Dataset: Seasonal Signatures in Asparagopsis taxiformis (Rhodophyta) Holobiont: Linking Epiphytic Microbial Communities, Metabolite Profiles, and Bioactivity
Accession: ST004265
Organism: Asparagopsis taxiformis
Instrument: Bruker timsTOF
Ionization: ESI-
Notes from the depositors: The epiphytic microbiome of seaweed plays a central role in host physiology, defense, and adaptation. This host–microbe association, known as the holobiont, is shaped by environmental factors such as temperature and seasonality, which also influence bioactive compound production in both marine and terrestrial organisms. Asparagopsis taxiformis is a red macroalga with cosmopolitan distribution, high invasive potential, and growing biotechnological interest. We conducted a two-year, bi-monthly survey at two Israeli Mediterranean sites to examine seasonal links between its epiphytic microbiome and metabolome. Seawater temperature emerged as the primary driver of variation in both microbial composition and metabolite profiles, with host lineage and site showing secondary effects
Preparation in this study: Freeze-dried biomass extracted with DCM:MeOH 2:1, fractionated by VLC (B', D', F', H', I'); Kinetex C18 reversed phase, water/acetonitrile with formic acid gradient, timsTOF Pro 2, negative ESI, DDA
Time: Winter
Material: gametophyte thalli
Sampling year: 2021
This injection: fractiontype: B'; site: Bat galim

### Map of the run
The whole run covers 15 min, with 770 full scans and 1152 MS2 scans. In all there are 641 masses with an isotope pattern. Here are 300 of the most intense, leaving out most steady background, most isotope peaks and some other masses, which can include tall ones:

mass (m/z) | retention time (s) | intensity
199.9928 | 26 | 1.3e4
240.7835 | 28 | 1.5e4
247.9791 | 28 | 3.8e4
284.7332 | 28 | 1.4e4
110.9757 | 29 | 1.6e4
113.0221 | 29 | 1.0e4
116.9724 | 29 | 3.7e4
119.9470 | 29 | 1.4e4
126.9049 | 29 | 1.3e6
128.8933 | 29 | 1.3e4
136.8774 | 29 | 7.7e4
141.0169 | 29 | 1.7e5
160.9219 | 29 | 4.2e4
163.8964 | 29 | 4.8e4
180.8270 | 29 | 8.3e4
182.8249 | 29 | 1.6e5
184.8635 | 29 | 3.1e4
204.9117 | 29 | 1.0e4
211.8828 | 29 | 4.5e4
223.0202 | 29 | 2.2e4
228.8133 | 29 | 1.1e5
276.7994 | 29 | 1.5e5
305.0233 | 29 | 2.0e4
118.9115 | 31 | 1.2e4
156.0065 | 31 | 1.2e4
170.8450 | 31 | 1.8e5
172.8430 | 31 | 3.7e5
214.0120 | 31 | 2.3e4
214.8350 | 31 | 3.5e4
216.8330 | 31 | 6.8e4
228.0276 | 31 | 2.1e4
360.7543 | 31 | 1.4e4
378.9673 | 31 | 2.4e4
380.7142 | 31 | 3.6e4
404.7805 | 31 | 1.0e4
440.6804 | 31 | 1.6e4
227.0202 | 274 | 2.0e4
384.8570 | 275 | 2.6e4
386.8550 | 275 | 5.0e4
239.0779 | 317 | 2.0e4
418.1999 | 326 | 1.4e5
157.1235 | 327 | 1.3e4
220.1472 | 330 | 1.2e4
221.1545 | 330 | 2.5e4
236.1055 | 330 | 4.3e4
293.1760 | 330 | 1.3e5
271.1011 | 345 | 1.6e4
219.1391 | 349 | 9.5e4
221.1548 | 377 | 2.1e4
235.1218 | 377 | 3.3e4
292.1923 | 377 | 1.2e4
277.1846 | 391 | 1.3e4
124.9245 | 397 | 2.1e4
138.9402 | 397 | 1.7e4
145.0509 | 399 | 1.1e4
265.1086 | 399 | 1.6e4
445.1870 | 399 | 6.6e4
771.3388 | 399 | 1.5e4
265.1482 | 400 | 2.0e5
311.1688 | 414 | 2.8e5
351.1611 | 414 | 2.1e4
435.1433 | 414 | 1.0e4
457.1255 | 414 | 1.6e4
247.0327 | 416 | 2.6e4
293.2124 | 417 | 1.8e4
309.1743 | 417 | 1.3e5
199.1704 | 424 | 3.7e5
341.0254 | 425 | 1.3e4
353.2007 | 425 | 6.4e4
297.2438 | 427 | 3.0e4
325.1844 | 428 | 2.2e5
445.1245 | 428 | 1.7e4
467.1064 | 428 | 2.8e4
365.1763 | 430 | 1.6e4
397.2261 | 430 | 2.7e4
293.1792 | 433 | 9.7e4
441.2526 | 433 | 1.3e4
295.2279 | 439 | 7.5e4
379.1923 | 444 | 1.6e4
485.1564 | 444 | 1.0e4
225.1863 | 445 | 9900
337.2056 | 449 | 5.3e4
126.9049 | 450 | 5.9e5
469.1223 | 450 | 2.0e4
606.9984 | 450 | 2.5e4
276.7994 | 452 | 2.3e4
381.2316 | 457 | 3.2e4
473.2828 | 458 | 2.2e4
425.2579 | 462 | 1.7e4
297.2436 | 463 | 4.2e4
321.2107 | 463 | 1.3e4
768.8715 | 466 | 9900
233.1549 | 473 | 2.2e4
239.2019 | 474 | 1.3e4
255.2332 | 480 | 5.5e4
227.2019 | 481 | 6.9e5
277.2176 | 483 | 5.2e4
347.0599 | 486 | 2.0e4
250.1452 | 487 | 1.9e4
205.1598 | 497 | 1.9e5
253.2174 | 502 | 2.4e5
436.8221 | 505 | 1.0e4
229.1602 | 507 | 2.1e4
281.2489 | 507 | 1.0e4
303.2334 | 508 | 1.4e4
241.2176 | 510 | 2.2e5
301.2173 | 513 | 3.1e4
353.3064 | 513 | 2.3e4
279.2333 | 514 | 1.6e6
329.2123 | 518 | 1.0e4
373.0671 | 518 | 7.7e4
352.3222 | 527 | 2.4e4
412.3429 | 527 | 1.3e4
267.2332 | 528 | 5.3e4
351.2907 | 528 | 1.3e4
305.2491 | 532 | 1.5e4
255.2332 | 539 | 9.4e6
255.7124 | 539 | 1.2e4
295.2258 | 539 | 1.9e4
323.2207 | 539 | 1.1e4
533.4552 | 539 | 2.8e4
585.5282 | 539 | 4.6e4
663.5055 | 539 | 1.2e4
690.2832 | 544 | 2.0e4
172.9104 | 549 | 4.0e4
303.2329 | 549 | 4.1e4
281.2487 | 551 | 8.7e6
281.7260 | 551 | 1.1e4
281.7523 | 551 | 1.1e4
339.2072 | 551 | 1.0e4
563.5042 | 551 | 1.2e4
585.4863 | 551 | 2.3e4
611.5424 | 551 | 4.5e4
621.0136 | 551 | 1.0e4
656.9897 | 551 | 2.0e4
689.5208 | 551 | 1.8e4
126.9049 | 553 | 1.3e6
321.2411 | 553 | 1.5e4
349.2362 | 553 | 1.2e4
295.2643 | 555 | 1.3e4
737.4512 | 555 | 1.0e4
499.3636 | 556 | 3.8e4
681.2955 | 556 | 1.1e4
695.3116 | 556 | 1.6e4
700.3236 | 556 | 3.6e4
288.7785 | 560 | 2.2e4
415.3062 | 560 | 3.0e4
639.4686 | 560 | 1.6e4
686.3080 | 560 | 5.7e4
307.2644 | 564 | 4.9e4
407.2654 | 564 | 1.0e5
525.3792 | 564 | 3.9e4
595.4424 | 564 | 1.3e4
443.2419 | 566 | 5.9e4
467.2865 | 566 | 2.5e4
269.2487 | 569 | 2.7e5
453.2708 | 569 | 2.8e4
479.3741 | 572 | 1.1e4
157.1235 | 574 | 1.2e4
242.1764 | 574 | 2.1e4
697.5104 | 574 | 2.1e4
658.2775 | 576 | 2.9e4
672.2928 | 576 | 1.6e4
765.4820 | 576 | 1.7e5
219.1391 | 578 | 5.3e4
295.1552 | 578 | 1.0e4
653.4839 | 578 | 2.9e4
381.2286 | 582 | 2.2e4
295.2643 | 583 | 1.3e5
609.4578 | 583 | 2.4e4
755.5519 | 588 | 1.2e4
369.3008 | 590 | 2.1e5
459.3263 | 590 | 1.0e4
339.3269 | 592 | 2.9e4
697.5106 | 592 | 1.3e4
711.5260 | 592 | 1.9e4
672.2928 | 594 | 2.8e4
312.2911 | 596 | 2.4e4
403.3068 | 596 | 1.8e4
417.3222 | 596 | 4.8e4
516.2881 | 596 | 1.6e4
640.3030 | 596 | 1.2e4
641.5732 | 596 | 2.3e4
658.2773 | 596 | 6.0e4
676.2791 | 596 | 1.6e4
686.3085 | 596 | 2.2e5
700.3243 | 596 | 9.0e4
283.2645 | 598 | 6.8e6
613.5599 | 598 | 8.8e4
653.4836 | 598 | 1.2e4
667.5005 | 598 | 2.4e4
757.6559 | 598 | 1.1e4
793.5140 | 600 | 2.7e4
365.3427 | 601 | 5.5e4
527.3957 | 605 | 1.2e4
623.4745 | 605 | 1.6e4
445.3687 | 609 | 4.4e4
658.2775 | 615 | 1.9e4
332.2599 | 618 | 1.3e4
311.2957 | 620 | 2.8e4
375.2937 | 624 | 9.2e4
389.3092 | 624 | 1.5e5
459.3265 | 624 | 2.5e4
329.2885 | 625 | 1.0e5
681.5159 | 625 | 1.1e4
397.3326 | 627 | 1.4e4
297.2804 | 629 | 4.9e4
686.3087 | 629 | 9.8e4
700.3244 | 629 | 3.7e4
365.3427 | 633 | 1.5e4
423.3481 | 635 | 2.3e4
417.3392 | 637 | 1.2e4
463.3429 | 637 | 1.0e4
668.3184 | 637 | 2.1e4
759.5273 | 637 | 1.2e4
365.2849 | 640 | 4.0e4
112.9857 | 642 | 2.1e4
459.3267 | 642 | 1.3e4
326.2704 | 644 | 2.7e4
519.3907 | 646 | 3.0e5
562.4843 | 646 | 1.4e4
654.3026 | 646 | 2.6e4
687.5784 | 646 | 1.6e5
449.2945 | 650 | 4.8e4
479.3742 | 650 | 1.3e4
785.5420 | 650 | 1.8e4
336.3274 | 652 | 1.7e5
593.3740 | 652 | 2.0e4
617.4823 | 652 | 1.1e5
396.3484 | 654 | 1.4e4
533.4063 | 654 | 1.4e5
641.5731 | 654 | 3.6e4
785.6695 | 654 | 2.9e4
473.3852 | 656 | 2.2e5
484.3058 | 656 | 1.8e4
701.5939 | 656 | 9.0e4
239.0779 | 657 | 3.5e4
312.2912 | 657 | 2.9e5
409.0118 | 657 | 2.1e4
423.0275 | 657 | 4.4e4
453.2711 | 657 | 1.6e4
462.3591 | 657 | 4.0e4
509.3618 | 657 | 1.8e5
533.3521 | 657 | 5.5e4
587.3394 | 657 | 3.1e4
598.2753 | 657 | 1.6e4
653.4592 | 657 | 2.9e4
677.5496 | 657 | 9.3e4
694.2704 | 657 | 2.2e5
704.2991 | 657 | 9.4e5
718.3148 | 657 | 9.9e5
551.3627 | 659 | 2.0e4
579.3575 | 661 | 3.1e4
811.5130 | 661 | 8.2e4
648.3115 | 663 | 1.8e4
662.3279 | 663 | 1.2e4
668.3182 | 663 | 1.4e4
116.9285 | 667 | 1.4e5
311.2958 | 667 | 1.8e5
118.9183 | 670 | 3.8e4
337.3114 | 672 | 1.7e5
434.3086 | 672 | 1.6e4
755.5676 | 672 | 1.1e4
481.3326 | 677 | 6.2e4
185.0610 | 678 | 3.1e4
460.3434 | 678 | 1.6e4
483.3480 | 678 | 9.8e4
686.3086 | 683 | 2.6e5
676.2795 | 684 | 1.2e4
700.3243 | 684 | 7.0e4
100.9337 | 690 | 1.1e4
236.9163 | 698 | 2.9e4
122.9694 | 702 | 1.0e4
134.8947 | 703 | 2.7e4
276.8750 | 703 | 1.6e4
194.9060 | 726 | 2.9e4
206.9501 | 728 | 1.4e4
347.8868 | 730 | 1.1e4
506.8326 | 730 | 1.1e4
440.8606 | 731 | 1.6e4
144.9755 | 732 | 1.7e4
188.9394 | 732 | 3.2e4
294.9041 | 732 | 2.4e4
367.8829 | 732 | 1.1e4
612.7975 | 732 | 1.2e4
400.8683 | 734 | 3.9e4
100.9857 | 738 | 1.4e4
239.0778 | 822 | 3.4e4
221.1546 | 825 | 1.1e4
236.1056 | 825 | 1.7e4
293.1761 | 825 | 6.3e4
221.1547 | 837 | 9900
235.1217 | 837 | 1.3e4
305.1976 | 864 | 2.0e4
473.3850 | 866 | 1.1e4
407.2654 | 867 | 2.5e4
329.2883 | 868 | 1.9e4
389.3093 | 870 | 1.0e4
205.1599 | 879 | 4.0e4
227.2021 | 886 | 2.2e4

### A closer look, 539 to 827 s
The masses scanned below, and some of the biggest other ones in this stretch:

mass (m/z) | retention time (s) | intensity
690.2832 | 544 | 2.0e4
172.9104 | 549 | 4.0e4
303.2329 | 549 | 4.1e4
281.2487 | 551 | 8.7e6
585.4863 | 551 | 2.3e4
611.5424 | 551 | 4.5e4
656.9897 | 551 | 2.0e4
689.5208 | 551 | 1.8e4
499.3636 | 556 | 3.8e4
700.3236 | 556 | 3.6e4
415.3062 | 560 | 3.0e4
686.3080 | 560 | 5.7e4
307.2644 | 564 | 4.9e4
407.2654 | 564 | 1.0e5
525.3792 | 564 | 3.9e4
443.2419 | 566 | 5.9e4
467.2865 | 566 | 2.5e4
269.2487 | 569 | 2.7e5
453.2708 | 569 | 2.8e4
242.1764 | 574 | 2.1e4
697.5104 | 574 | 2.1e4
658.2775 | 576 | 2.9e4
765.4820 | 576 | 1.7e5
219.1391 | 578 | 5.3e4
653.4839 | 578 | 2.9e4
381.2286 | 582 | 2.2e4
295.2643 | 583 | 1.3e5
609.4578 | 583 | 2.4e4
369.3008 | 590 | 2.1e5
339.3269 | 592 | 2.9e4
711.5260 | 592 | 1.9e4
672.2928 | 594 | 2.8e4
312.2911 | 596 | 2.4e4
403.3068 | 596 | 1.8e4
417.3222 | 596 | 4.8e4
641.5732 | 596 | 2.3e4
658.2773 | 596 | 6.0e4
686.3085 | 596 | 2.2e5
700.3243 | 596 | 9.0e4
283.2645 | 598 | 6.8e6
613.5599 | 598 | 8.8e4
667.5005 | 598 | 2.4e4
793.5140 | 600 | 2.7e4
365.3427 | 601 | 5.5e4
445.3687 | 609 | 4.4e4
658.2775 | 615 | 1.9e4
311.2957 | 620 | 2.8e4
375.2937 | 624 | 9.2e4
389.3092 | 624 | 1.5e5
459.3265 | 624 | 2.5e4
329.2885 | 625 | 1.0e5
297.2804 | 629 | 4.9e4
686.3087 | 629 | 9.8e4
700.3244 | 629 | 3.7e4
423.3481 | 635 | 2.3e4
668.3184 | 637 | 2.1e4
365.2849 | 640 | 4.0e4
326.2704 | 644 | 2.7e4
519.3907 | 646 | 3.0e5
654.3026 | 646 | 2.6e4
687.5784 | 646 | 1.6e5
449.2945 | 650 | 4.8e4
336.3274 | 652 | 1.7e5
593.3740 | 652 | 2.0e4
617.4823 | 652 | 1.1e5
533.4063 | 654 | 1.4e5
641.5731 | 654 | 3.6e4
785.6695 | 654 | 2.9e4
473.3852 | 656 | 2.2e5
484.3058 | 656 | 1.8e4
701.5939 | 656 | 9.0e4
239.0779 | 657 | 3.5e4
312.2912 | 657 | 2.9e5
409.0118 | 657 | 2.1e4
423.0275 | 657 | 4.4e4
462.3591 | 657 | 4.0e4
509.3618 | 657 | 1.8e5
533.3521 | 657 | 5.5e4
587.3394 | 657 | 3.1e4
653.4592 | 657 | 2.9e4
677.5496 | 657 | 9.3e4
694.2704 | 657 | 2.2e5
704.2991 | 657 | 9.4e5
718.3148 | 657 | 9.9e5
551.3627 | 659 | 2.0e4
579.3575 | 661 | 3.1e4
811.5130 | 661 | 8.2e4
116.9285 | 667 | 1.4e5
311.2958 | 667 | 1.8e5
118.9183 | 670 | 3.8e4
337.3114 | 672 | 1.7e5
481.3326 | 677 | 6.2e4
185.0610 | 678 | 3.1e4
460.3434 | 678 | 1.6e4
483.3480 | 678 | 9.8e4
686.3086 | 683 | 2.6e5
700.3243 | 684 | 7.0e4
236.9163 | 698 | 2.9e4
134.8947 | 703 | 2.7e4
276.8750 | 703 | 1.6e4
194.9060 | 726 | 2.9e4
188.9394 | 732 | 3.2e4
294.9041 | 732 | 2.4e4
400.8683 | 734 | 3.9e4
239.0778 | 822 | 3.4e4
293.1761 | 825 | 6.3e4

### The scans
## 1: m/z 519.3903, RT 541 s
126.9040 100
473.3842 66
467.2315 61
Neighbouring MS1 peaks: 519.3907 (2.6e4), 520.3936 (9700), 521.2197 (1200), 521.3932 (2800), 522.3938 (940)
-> Tentative composition C28H55O8-. Much of the strong signal is not assigned to this ion.

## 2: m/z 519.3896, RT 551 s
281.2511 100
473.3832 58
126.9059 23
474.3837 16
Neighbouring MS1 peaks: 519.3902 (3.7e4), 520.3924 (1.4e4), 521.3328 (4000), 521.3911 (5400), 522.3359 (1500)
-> Tentative composition C28H55O8-.

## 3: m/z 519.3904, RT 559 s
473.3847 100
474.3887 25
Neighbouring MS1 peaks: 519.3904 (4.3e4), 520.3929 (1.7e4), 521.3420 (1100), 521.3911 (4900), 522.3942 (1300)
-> Tentative composition C28H55O8-. (p = 0.72).
Peaks: 473.3847 C27H53O6- (loss of CH2O2)

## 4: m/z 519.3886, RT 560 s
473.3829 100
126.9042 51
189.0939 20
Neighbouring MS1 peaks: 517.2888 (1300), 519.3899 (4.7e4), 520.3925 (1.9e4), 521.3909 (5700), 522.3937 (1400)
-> Tentative composition C32H55O3S-. (p = 0.79).
Peaks: 473.3829 C31H53OS- (loss of CH2O2)

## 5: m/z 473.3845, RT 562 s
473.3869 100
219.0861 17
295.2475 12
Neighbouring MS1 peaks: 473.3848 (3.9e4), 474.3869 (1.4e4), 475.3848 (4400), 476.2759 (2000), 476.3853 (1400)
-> Tentative composition C27H53O6-. Another ion of the same compound would help confirm this.

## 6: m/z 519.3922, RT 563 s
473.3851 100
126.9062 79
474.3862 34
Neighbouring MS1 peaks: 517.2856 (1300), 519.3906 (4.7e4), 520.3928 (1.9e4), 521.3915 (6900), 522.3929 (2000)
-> Tentative composition C28H55O8-. Much of the strong signal is not assigned to this ion.

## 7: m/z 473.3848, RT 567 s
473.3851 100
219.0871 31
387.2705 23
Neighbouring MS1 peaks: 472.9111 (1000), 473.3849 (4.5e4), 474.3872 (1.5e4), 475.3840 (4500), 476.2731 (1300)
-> Tentative composition C27H53O6-. Another ion of the same compound would help confirm this. (p = 0.82).
Peaks: 473.3851 C27H53O6- (precursor) | 219.0871 C9H15O6-

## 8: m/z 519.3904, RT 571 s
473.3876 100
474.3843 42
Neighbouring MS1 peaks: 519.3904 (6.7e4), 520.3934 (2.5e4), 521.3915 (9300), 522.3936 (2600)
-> Ion formula C28H55O8-; adduct and structure open. This scan alone may not settle the call.

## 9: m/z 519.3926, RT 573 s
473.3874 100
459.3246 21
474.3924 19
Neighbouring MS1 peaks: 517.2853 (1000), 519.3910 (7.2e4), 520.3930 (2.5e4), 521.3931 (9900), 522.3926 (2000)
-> Ion formula C28H55O8-; adduct and structure open. This scan alone may not settle the call.

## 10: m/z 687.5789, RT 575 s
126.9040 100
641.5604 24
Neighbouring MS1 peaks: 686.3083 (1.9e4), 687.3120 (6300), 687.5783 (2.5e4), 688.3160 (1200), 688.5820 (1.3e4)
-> Tentative composition C40H79O8-. This scan alone may not settle the call. Much of the strong signal is not assigned to this ion.

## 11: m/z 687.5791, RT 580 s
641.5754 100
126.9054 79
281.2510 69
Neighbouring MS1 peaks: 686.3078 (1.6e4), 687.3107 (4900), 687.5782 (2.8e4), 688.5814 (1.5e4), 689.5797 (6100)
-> Reads as inorganic or metal-containing ion. (p = 0.80)

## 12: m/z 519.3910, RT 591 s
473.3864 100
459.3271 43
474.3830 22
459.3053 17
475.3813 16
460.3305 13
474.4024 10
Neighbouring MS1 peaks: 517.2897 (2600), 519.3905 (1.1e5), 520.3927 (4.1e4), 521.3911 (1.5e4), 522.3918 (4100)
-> Ion formula C28H55O8-; adduct and structure open. This scan alone may not settle the call. Much of the strong signal is not assigned to this ion.

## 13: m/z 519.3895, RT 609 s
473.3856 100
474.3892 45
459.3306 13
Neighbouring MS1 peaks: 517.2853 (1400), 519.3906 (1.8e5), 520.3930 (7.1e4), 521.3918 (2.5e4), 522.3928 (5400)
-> Tentative composition C28H55O8-. (p = 0.64).
Peaks: 473.3856 C27H53O6- (loss of CH2O2)

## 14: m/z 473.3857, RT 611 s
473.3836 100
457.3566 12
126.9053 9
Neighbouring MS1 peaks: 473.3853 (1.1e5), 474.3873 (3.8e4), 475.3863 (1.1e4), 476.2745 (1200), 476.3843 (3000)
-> Tentative composition C27H53O6-. Another ion of the same compound would help confirm this.

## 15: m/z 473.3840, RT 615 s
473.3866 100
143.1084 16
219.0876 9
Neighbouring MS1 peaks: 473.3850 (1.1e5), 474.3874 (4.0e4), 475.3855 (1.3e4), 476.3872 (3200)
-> Tentative composition C27H53O6-. This scan alone may not settle the call. (p = 0.82).
Peaks: 473.3866 C27H53O6- (precursor) | 219.0876 C9H15O6- | 143.1084 C8H15O2-

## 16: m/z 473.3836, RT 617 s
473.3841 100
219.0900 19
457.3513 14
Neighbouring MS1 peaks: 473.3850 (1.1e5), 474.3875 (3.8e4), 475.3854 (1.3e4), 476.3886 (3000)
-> Tentative composition C27H53O6-. This scan alone may not settle the call.

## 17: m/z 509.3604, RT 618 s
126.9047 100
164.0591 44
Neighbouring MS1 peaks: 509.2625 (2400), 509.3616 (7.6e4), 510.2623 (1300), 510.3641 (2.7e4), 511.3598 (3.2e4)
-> Tentative composition C27H54ClO6-. Another ion of the same compound would help confirm this. Much of the strong signal is not assigned to this ion.

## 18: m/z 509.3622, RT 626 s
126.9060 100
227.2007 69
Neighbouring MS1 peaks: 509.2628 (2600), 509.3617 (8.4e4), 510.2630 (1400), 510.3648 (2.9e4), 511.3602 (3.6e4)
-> Tentative composition C27H54ClO6-. Another ion of the same compound would help confirm this. Much of the strong signal is not assigned to this ion.

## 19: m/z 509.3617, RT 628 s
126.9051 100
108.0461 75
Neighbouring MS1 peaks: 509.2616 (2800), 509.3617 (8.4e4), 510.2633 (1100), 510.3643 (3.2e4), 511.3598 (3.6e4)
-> Tentative composition C33H49O4-. This scan alone may not settle the call. Much of the strong signal is not assigned to this ion.

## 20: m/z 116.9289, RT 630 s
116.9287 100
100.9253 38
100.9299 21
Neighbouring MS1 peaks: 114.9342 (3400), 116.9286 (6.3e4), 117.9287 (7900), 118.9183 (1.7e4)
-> Reads as inorganic or metal-containing ion. This scan alone may not settle the call. (p = 0.77)

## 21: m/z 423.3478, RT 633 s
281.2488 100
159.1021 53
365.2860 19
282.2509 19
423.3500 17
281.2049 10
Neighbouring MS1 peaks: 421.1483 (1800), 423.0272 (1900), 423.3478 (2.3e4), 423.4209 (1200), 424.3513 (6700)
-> C26H47O4-; most likely C26H48O4 as [M-H]-. No structure assigned. (p = 0.98).
Peaks: 423.3500 C26H47O4- (precursor) | 281.2488 C18H33O2- (loss of C8H14O2) | 159.1021 C8H15O3-
Candidates for C26H48O4 [M-H]-, with the chance of each: 3-hydroxy octanoic acid-C18:1, CCCCCCCCC=CCCCCCCCC(=O)OC(CCCCC)CC(=O)O 0.21 | CCCCCCCCC=CCCCCCCCC(=O)OCCCCCCCC(=O)O (in silico) 0.03 | none of these 0.76

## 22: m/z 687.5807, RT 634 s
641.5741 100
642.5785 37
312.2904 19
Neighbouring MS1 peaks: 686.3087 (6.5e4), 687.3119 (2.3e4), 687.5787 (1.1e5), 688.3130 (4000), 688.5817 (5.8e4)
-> Tentative composition C40H79O8-. This scan alone may not settle the call. (p = 0.81).
Peaks: 641.5741 C39H77O6- (loss of CH2O2)

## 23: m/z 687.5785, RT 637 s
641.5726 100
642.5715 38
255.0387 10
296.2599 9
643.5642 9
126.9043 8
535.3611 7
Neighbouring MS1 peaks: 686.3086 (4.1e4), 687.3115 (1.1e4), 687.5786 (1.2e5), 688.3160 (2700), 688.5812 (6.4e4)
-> Reads as inorganic or metal-containing ion. (p = 0.80)

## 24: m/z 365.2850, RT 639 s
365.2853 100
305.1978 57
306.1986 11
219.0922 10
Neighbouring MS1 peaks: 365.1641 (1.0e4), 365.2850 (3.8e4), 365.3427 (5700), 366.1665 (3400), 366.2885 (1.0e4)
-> Tentative composition C26H37O-. Another ion of the same compound would help confirm this.

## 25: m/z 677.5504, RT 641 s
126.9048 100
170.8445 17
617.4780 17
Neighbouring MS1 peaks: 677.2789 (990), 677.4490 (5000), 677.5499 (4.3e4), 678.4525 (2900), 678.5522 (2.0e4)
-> Reads as inorganic or metal-containing ion. This scan alone may not settle the call. (p = 0.78)

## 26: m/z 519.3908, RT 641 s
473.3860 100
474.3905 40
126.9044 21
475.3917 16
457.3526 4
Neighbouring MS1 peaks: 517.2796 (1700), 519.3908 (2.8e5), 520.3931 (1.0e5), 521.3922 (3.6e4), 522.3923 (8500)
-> Tentative composition C28H55O8-. (p = 0.72).
Peaks: 473.3860 C27H53O6- (loss of CH2O2) | 457.3526 C26H49O6- (loss of C2H6O2)

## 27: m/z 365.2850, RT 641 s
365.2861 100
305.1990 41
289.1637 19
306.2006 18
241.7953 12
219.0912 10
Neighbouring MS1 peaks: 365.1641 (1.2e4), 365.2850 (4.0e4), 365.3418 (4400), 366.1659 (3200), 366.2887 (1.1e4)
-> Tentative composition C26H37O-. Another ion of the same compound would help confirm this.

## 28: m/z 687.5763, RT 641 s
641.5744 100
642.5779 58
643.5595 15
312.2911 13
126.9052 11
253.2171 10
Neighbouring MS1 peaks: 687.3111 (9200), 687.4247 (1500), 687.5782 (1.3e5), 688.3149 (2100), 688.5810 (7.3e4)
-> Reads as inorganic or metal-containing ion. (p = 0.80)

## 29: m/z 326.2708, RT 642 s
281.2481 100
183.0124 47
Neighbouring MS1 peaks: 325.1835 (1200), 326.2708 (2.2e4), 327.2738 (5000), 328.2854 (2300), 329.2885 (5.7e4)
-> Ion formula C19H36NO3-; adduct and structure open. This scan alone may not settle the call. (p = 0.96).
Peaks: 281.2481 C18H33O2- (loss of CH3NO)

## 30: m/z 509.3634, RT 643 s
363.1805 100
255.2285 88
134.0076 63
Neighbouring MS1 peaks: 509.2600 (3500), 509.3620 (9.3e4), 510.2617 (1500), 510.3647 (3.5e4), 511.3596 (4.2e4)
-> Tentative composition C33H49O4-. This scan alone may not settle the call. Much of the strong signal is not assigned to this ion.

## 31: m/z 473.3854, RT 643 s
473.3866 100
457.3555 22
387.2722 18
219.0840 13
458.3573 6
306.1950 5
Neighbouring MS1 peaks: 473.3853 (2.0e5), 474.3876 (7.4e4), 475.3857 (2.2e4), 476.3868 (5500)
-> Ion formula C27H53O6-; adduct and structure open. This scan alone may not settle the call.

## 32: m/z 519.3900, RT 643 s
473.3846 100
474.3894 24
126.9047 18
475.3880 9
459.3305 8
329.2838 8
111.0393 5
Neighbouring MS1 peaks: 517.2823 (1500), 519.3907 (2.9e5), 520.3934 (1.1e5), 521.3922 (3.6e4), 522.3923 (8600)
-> Tentative composition C28H55O8-. This scan alone may not settle the call. (p = 0.84).
Peaks: 473.3846 C27H53O6- (loss of CH2O2)

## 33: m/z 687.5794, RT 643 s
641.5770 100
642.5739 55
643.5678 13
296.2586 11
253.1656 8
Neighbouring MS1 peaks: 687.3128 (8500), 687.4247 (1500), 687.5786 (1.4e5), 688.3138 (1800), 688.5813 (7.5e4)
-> Reads as inorganic or metal-containing ion. (p = 0.80)

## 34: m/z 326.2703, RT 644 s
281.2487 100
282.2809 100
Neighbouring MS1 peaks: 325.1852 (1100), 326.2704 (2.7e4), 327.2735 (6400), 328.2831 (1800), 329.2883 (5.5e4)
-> Ion formula C19H36NO3-; adduct and structure open. (p = 0.98).
Peaks: 282.2809 C18H36NO- (loss of CO2) | 281.2487 C18H33O2- (loss of CH3NO)

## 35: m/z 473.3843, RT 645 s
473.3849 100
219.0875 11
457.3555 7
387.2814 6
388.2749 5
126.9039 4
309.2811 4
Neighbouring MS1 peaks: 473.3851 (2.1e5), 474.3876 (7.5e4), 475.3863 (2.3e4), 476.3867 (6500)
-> Ion formula C27H53O6-; adduct and structure open. This scan alone may not settle the call. (p = 0.92).
Peaks: 473.3849 C27H53O6- (precursor) | 457.3555 C26H49O6- (loss of CH4) | 309.2811 C20H37O2- (loss of C7H16O4) | 219.0875 C9H15O6-

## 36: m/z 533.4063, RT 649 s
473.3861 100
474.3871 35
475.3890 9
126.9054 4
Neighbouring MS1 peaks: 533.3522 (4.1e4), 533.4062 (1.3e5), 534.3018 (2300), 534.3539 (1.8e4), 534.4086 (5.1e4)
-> Tentative composition C29H57O8-. Another ion of the same compound would help confirm this. (p = 0.54).
Peaks: 473.3861 C27H53O6- (loss of C2H4O2)

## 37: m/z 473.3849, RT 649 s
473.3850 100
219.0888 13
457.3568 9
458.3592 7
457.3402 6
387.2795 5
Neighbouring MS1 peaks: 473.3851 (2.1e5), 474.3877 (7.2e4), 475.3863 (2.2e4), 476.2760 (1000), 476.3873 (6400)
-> Appears at about the same time as scan 36, and together they fit one molecule, C27H54O6, as [M+CH3COO]- there and [M-H]- here. The ion is then C27H53O6-.

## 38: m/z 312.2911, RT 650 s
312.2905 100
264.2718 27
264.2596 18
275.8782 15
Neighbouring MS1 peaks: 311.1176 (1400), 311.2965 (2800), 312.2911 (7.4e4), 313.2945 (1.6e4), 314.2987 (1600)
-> Ion formula C19H38NO2-; adduct and structure open. This scan alone may not settle the call.

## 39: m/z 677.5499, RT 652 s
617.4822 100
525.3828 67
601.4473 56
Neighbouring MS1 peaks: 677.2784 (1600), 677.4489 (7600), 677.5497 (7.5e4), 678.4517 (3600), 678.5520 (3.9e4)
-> Reads as inorganic or metal-containing ion. This scan alone may not settle the call. (p = 0.78)

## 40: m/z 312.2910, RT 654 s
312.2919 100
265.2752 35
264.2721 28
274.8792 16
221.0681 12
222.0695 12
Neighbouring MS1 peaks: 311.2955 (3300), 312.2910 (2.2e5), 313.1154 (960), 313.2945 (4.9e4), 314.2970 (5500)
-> Ion formula C19H38NO2-; adduct and structure open. This scan alone may not settle the call.

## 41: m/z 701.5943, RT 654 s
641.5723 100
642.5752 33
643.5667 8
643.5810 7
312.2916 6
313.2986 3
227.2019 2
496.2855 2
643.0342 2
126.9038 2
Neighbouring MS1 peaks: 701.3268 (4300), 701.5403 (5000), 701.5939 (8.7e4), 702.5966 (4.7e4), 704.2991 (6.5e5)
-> Tentative composition C41H81O8-. Another ion of the same compound would help confirm this. (p = 0.54).
Peaks: 641.5723 C39H77O6- (loss of C2H4O2)

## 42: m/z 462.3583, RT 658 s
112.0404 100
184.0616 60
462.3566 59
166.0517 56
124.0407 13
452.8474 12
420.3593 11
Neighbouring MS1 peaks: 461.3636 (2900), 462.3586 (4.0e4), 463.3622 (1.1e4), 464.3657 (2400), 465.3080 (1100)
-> Tentative composition C28H48NO4-. (p = 0.57).
Peaks: 462.3566 C28H48NO4- (precursor) | 420.3593 C27H48O3-• | 184.0616 C8H10NO4- | 166.0517 C8H8NO3- | 124.0407 C6H6NO2- | 112.0404 C5H6NO2-

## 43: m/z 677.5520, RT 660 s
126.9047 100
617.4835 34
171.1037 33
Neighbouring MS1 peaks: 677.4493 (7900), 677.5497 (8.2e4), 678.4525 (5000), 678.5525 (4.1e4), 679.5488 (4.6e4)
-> Comes out with scan 41, and together they fit one molecule, C39H78O6, as [M+CH3COO]- there and [M+Cl]- here. From this scan alone: Reads as inorganic or metal-containing ion. This scan alone may not settle the call. (p = 0.78)

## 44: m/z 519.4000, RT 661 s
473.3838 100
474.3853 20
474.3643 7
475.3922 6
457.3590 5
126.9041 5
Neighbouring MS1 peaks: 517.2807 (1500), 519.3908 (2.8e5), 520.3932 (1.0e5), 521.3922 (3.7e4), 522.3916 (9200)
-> Tentative formulas, best first: C31H55N2O2S- 0.38.

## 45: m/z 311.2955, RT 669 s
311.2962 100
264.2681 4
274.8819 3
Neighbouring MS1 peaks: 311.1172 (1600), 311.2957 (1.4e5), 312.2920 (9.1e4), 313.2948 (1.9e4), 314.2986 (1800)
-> Ion formula C20H39O2-; adduct and structure open. This scan alone may not settle the call.

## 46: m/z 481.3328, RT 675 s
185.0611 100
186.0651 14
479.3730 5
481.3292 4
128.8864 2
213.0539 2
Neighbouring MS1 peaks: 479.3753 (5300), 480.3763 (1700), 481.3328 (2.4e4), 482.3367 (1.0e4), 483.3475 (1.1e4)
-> C31H45O4-; most likely C31H46O4 as [M-H]-. No structure assigned. (p = 0.79).
Peaks: 481.3292 C31H45O4- (precursor) | 185.0611 C12H9O2-

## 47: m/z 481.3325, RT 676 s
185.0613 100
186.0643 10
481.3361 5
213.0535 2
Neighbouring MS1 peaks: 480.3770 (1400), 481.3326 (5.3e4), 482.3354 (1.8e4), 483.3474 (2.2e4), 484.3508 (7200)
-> C31H45O4-; most likely C31H46O4 as [M-H]-. No structure assigned. (p = 0.79).
Peaks: 481.3361 C31H45O4- (precursor) | 185.0613 C12H9O2-

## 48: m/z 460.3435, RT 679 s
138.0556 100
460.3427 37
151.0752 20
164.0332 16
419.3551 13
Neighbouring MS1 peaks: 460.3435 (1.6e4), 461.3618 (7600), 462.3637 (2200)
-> Ion formula C28H46NO4-; adduct and structure open. This scan alone may not settle the call. (p = 0.92).
Peaks: 460.3427 C28H46NO4- (precursor) | 138.0556 C7H8NO2-
Candidates for C28H47NO4 [M-H]-, with the chance of each: CC(=CCOC(=O)CCC1=C(C)C(O)=NC1=O)CCCC(C)CCCC(C)CCCC(C)C 0.22 | none of these 0.78

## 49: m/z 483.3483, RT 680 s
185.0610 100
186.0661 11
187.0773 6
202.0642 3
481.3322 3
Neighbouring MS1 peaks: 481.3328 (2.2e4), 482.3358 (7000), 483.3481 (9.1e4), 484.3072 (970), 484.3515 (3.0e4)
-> C31H47O4-; most likely C31H48O4 as [M-H]-. No structure assigned. (p = 0.82).
Peaks: 187.0773 C12H11O2- | 185.0610 C12H9O2-
Candidates for C31H48O4 [M-H]-, with the chance of each: CC1=C(CC(O)C(C)(O)CCCC(C)CCCC(C)CCCC(C)C)C(=O)c2ccccc2C1=O (in silico) 0.13 | CC1=C(CC(OO)C(C)CCCC(C)CCCC(C)CCCC(C)C)C(=O)c2ccccc2C1=O 0.04 | none of these 0.83

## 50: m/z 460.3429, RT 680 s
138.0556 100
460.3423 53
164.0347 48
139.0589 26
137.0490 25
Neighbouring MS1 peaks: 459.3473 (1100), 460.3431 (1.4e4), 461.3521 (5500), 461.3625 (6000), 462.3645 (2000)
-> Tentative composition C28H46NO4-. (p = 0.54).
Peaks: 460.3423 C28H46NO4- (precursor) | 164.0347 C8H6NO3- | 138.0556 C7H8NO2- | 137.0490 C7H7NO2-•
Candidates for C28H47NO4 [M-H]-, with the chance of each: CC(=CCOC(=O)CCC1=C(C)C(O)=NC1=O)CCCC(C)CCCC(C)CCCC(C)C 0.45 | none of these 0.55

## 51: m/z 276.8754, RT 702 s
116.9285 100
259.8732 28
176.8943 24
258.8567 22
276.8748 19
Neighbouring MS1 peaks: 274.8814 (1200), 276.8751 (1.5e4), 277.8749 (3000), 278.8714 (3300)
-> Reads as inorganic or metal-containing ion. This scan alone may not settle the call. (p = 0.78)

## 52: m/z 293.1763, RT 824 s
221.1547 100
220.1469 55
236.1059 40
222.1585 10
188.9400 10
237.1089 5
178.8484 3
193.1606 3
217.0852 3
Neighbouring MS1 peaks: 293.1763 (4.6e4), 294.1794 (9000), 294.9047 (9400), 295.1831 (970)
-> Ion formula C17H25O4-; adduct and structure open. (p = 1.00).
Peaks: 236.1059 C13H16O4-• | 221.1547 C14H21O2- (loss of C3H4O2) | 220.1469 C14H20O2-•

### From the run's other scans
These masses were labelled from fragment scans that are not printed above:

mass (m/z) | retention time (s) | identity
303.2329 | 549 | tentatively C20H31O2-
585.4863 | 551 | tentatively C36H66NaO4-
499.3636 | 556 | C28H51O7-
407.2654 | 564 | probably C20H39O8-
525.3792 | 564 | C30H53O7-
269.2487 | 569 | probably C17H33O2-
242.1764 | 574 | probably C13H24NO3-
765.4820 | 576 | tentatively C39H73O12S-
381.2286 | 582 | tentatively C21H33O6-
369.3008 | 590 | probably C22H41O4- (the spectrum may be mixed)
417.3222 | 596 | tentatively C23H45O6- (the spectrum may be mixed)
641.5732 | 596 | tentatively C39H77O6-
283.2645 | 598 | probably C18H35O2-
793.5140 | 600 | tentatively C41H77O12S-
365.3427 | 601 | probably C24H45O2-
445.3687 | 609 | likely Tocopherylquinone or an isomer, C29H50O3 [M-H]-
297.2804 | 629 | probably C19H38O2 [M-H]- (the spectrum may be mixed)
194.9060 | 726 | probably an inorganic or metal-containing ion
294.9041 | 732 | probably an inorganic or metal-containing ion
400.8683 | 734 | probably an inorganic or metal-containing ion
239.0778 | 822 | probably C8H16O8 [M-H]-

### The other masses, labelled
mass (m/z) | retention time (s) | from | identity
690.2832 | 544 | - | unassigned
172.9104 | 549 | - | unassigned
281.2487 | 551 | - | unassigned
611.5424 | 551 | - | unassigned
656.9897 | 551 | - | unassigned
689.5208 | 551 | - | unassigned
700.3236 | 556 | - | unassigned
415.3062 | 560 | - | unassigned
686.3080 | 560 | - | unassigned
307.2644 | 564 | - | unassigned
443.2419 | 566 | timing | probably [M+Cl]- of the molecule that gives 407.2654 (C20H40O8)
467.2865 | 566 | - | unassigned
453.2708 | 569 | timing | probably [M+HCOO]- of the molecule that gives 407.2654 (C20H40O8)
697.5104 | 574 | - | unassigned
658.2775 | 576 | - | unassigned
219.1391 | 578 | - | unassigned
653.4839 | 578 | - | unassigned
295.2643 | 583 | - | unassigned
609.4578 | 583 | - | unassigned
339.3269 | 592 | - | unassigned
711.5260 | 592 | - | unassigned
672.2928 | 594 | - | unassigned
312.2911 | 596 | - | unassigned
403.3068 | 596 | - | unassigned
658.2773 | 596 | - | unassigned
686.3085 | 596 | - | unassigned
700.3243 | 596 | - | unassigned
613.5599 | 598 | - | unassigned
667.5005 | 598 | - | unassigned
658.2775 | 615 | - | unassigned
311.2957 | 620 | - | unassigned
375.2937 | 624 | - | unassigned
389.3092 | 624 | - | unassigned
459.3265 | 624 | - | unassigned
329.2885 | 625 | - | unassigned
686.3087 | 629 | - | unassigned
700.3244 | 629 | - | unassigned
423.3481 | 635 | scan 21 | probably C26H48O4 [M-H]-
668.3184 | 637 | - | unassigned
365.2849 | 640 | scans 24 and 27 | tentatively C26H37O-
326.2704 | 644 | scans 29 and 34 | probably C19H36NO3-
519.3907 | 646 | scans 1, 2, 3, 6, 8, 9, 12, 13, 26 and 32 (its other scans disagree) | tentatively C28H55O8- (the spectrum may be mixed)
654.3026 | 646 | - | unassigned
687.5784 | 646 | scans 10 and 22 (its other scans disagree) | tentatively C40H79O8- (the spectrum may be mixed)
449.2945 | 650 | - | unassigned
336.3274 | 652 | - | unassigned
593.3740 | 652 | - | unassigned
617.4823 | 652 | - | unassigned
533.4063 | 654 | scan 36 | tentatively C29H57O8-, which with 473.3852 and 509.3618 fits [M+CH3COO]- of C27H54O6
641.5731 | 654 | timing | probably [M-H]- of the molecule that gives 701.5939 (tentatively C39H78O6)
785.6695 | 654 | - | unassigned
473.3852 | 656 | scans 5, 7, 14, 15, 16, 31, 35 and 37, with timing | probably [M-H]- of the molecule that gives 533.4063 (tentatively C27H54O6)
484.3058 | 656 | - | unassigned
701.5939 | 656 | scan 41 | tentatively C41H81O8-, which with 641.5731 and 677.5496 fits [M+CH3COO]- of C39H78O6
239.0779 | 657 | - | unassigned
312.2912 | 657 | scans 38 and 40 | probably C19H38NO2-
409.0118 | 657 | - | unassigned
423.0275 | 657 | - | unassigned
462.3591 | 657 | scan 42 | tentatively C28H48NO4-
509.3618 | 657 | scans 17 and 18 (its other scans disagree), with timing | probably [M+Cl]- of the molecule that gives 533.4063 (tentatively C27H54O6)
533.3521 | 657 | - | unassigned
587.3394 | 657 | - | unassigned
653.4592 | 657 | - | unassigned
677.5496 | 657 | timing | probably [M+Cl]- of the molecule that gives 701.5939 (tentatively C39H78O6)
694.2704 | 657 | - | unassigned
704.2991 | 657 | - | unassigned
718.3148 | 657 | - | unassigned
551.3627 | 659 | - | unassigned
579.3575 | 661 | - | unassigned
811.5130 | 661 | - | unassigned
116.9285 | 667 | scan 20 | probably an inorganic or metal-containing ion
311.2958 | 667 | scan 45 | probably C20H39O2-
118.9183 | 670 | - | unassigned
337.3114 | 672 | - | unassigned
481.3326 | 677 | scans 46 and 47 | probably C31H46O4 [M-H]-
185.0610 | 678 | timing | probably an in-source fragment of the molecule that gives 483.3480 (C31H48O4)
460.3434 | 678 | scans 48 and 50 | probably C28H46NO4-
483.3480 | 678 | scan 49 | probably C31H48O4 [M-H]-
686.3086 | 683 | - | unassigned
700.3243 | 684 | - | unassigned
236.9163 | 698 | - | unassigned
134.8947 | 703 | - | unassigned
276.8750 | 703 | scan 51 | probably an inorganic or metal-containing ion
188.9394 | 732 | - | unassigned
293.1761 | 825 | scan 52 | C17H25O4-

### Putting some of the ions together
- At 564 s, 3 masses probably come from one molecule, C20H40O8: 407.2654 [M-H]-, 453.2708 [M+HCOO]- and 443.2419 [M+Cl]-.
- At 654 s, 3 masses probably come from one molecule, C27H54O6: 533.4063 [M+CH3COO]-, 473.3852 [M-H]- and 509.3618 [M+Cl]-.
- At 656 s, 3 masses probably come from one molecule, C39H78O6: 701.5939 [M+CH3COO]-, 641.5731 [M-H]- and 677.5496 [M+Cl]-.
- At 678 s, 2 masses probably come from one molecule, C31H48O4: 483.3480 [M-H]- and 185.0610 fragment.